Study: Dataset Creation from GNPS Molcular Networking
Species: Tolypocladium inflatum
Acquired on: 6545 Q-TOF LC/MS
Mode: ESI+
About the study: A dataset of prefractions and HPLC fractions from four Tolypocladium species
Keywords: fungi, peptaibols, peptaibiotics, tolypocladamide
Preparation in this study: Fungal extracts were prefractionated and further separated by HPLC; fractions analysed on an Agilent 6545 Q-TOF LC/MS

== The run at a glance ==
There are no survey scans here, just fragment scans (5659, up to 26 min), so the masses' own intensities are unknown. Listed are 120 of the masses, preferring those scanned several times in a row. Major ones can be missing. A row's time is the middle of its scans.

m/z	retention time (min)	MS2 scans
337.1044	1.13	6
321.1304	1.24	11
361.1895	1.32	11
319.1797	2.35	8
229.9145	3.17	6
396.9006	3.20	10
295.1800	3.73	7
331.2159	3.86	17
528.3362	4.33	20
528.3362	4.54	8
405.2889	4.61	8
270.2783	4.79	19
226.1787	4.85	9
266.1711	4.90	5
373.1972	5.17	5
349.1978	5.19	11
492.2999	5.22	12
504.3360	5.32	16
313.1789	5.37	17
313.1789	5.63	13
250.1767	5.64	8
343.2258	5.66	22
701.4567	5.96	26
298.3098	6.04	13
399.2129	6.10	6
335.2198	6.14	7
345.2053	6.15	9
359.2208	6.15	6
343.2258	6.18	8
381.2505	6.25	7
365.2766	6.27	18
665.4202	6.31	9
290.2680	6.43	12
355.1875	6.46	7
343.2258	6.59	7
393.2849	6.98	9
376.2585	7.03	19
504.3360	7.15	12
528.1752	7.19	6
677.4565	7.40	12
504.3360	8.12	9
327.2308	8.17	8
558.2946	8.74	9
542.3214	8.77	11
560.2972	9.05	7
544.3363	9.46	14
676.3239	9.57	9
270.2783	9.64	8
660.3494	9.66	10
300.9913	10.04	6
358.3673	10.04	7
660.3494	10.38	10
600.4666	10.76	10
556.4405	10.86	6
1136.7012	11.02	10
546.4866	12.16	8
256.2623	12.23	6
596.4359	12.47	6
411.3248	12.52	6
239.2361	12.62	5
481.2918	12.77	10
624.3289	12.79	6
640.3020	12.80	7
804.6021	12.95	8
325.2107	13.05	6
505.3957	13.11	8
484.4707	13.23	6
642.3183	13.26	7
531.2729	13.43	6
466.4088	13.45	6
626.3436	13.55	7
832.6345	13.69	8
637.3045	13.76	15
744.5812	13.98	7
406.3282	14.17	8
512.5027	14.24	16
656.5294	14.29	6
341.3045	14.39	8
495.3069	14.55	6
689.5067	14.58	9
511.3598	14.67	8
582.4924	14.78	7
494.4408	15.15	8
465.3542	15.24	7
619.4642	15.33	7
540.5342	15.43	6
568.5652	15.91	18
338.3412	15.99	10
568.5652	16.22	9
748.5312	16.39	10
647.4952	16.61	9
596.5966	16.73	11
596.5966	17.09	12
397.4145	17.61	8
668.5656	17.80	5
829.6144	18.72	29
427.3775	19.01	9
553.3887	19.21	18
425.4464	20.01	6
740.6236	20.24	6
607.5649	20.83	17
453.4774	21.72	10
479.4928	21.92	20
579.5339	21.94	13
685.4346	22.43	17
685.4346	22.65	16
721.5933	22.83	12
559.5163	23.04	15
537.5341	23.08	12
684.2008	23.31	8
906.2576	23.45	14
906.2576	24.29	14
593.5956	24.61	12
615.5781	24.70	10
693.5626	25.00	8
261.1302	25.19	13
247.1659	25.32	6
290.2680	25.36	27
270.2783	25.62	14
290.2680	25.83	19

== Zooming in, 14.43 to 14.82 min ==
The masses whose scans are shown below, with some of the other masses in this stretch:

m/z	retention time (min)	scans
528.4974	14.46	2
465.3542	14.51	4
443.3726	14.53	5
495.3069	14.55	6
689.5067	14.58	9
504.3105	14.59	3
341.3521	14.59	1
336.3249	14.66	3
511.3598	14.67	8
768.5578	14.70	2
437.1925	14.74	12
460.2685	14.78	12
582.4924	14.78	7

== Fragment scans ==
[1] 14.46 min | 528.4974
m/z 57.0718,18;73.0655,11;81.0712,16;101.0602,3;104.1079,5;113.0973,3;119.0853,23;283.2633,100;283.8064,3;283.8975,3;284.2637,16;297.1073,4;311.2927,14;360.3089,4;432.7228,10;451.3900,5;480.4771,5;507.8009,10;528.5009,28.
Candidate ion formulas, none certain: C32H66NO4+ 0.54. If C32H66NO4+: assigned product ions: 480.4771 C31H62NO2+, 283.2633 C18H35O2+, 119.0853 C9H11+, 73.0655 C4H9O+. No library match.

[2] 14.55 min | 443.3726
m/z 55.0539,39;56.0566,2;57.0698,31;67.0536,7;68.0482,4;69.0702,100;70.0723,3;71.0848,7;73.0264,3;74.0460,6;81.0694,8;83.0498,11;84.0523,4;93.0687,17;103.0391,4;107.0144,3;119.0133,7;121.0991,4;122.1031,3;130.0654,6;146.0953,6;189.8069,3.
Ion C26H51O5+, likely [M+H]+ of C26H50O5; structure open. A better scan would help confirm this. Estimated probability 0.74.
Chance of each structure for C26H50O5 [M+H]+: CCCCCCCCOC(=O)CCCCCCCCC(=O)OCCCCCCCCO (in silico), p=0.04; 10-(16-hydroxyhexadecoxy)-10-oxodecanoic acid, O=C(O)CCCCCCCCC(=O)OCCCCCCCCCCCCCCCCO, p=0.03; (12-ethoxy-12-oxododecyl) 12-hydroxydodecanoate, CCOC(=O)CCCCCCCCCCCOC(=O)CCCCCCCCCCCO, p=0.03; not listed, p=0.90
Peaks: 83.0498: C5H7O+; 81.0694: C6H9+; 71.0848: C5H11+; 69.0702: C5H9+; 67.0536: C5H7+; 57.0698: C4H9+; 55.0539: C4H7+

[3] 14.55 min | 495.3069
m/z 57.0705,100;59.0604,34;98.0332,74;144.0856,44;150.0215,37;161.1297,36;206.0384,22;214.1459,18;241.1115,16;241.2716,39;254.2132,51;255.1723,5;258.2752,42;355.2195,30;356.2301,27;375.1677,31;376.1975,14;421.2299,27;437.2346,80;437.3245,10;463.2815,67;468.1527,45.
Precursor loses CH4O to 463.2815. By mass alone: 59.0604 C2H7N2+, 57.0705 C4H9+. No formula scored well. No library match.

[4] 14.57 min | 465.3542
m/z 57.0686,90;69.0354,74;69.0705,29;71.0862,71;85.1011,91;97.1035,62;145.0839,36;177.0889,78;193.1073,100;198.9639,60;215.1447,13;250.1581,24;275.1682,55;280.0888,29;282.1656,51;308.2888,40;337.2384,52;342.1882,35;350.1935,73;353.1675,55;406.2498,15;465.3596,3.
Appears at about the same time as scan 2, and together they fit one molecule, C26H50O5, as [M+H]+ there and [M+Na]+ here. The ion is then C26H50NaO5+.

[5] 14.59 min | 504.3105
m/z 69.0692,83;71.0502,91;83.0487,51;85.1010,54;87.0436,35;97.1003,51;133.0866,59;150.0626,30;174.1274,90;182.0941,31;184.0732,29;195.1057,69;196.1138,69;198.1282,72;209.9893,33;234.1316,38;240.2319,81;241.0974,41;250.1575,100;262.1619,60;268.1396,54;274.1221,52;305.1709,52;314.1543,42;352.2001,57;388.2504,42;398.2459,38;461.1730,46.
By mass alone: 174.1274 C12H16N+, 133.0866 C6H13O3+, 87.0436 C4H7O2+, 85.1010 C6H13+. No formula scored well. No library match.

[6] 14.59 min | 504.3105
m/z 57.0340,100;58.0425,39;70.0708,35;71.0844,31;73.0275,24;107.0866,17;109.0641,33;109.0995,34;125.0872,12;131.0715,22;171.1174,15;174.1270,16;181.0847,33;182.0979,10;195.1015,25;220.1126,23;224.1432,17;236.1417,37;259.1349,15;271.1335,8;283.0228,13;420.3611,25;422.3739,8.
By mass alone: 171.1174 C13H15+, 57.0340 C3H5O+. No formula scored well. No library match.

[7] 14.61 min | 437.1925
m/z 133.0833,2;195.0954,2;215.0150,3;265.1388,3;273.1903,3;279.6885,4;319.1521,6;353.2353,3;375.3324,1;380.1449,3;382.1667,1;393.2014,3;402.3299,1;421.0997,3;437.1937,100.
Tentative composition C24H30NaO6+. A better scan would help confirm this.

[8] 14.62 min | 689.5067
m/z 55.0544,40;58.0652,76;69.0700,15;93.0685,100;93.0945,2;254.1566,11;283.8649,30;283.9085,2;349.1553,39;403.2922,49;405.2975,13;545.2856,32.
By mass alone: 69.0700 C5H9+, 58.0652 C3H8N+, 55.0544 C4H7+. No formula scored well. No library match.

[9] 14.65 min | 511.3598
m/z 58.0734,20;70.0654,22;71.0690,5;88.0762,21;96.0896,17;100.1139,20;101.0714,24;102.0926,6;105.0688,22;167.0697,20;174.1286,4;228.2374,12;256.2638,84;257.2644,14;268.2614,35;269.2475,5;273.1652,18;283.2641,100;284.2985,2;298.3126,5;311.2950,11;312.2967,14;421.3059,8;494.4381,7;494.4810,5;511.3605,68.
By mass alone: 101.0714 C4H9N2O+, 88.0762 C4H10NO+, 70.0654 C4H8N+. No formula scored well. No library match.

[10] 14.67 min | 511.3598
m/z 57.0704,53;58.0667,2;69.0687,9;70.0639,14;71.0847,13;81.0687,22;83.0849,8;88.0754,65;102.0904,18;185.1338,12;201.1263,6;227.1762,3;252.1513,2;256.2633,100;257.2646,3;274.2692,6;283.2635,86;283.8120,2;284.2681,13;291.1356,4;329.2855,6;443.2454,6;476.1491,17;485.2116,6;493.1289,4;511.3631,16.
By mass alone: 88.0754 C4H10NO+, 57.0704 C4H9+. No formula scored well. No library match.

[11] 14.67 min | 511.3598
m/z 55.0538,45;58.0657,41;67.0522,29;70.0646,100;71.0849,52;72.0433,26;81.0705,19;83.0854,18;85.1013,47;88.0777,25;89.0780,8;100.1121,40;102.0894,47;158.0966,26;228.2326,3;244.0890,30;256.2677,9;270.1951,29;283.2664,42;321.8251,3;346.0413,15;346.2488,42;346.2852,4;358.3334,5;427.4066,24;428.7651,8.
By mass alone: 158.0966 C11H12N+, 100.1121 C6H14N+, 85.1013 C6H13+, 83.0854 C6H11+, 81.0705 C6H9+, 70.0646 C4H8N+, 58.0657 C3H8N+, 55.0538 C4H7+. No formula scored well. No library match.

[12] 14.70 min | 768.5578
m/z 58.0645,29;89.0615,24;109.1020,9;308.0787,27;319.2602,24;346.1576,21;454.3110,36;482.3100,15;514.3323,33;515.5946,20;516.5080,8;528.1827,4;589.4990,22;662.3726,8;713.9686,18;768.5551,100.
By mass alone: 109.1020 C8H13+, 58.0645 C3H8N+. No formula scored well. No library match.

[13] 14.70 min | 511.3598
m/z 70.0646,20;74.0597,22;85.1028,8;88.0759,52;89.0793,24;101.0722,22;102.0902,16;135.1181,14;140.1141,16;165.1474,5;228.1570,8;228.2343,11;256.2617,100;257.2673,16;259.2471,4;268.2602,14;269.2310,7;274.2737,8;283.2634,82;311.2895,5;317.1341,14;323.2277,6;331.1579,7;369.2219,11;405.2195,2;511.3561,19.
By mass alone: 88.0759 C4H10NO+, 74.0597 C3H8NO+, 70.0646 C4H8N+. No formula scored well. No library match.

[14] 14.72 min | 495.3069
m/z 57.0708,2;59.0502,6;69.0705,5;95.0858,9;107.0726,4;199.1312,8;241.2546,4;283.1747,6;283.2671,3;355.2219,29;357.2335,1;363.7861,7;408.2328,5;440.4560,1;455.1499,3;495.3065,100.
By mass alone: 95.0858 C7H11+, 69.0705 C5H9+. No formula scored well. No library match.

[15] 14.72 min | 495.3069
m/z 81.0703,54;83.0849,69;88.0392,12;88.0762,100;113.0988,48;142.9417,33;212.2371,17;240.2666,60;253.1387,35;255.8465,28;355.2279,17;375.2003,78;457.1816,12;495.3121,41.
By mass alone: 88.0762 C4H10NO+, 88.0392 C3H6NO2+, 81.0703 C6H9+. No formula scored well. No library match.

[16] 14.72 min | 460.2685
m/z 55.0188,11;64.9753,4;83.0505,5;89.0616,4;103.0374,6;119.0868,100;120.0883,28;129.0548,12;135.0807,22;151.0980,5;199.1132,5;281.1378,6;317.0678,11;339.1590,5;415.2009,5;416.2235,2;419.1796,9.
Tentative composition C26H38NO6+. A better scan would help confirm this.

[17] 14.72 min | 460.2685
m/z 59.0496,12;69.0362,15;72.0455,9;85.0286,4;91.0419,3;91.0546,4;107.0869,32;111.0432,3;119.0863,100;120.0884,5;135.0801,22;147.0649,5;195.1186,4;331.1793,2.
Tentative composition C26H38NO6+. A better scan would help confirm this. Estimated probability 0.87.
Peaks: 147.0649: C6H11O4+; 135.0801: C9H11O+; 119.0863: C9H11+; 59.0496: C3H7O+

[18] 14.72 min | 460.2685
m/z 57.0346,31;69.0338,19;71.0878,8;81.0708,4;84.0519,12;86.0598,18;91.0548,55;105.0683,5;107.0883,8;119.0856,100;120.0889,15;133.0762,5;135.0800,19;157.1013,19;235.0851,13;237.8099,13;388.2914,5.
Tentative composition C26H38NO6+. A better scan would help confirm this. Estimated probability 0.87.
Peaks: 235.0851: C12H13NO4+•; 157.1013: C12H13+; 135.0800: C9H11O+; 119.0856: C9H11+; 91.0548: C7H7+; 86.0598: C4H8NO+; 69.0338: C4H5O+

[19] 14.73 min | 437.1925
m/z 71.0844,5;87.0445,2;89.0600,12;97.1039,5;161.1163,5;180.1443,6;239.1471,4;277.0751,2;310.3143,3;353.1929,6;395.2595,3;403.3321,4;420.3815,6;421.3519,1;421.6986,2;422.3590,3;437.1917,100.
Tentative composition C24H30NaO6+. A better scan would help confirm this.

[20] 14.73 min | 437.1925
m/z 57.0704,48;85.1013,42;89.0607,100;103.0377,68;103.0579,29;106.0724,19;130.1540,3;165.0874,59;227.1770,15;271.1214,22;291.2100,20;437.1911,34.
[M+Na]+ of C24H30O6; a weak lead is Eplerenone, COC(=O)C1CC2=CC(=O)CCC2(C)C23OC2CC2(C)C(CCC24CCC(=O)O4)C13 or something close to it. A better scan would help confirm this. Estimated probability 0.57.
Chance of each structure for C24H30O6 [M+Na]+: Eplerenone, COC(=O)C1CC2=CC(=O)CCC2(C)C23OC2CC2(C)C(CCC24CCC(=O)O4)C13, p=0.28; not listed, p=0.72
Peaks: 437.1911: C24H30NaO6+ precursor; 85.1013: C6H13+; 57.0704: C4H9+

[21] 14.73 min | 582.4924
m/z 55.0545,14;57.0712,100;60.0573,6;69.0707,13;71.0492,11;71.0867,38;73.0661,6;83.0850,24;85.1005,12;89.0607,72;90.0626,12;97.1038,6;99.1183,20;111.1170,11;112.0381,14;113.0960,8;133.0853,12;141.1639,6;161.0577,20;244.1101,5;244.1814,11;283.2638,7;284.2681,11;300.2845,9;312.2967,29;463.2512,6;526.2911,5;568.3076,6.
Ion C31H68NO8+, likely [M+NH4]+ of C31H64O8; structure open.

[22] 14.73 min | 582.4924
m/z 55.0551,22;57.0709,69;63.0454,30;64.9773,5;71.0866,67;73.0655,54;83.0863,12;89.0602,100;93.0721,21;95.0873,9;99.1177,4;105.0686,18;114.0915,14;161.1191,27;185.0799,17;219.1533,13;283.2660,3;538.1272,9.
Ion C31H68NO8+, likely [M+NH4]+ of C31H64O8; structure open. Estimated probability 0.75.
Chance of each structure for C31H64O8 [M+NH4]+: CCCCCCCCCCCCCCCCCOCCOCCOCCOCCOCCOCCOCCO, p=0.21; CCCCCCCCCCCCCCCOCCOCCOCCOCCOCCOCCOCCOCC, p=0.04; not listed, p=0.75
Peaks: 83.0863: C6H11+; 73.0655: C4H9O+; 71.0866: C5H11+; 57.0709: C4H9+; 55.0551: C4H7+

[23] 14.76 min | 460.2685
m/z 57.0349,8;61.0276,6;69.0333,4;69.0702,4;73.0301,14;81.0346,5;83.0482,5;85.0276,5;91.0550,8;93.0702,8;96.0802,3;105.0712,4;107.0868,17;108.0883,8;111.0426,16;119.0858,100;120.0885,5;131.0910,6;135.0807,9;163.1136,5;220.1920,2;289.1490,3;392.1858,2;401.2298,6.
Tentative composition C26H38NO6+. A better scan would help confirm this. Estimated probability 0.87.
Peaks: 135.0807: C9H11O+; 119.0858: C9H11+; 93.0702: C7H9+; 91.0550: C7H7+; 85.0276: C4H5O2+; 61.0276: C2H5O2+

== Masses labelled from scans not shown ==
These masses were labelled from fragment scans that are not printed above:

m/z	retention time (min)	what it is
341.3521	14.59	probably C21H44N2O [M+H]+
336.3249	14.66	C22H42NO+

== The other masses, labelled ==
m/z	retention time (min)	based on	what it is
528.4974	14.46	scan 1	unknown
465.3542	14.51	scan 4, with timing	probably [M+Na]+ of the molecule that gives 443.3726 (C26H50O5)
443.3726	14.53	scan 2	probably C26H50O5 [M+H]+
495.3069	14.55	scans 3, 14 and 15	unknown
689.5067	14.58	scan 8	unknown
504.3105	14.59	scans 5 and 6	unknown
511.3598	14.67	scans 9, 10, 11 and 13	unknown
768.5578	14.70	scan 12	unknown
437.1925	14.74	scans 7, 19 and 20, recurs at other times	tentatively Eplerenone or an isomer, C24H30O6 [M+Na]+ (perhaps background, or a peak's tail)
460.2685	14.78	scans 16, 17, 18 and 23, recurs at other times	tentatively C26H38NO6+ (perhaps background, or a peak's tail)
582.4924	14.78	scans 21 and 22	probably C31H64O8 [M+NH4]+

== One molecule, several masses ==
- At 14.53 min, 2 masses probably come from one molecule, C26H50O5: 443.3726 [M+H]+ and 465.3542 [M+Na]+.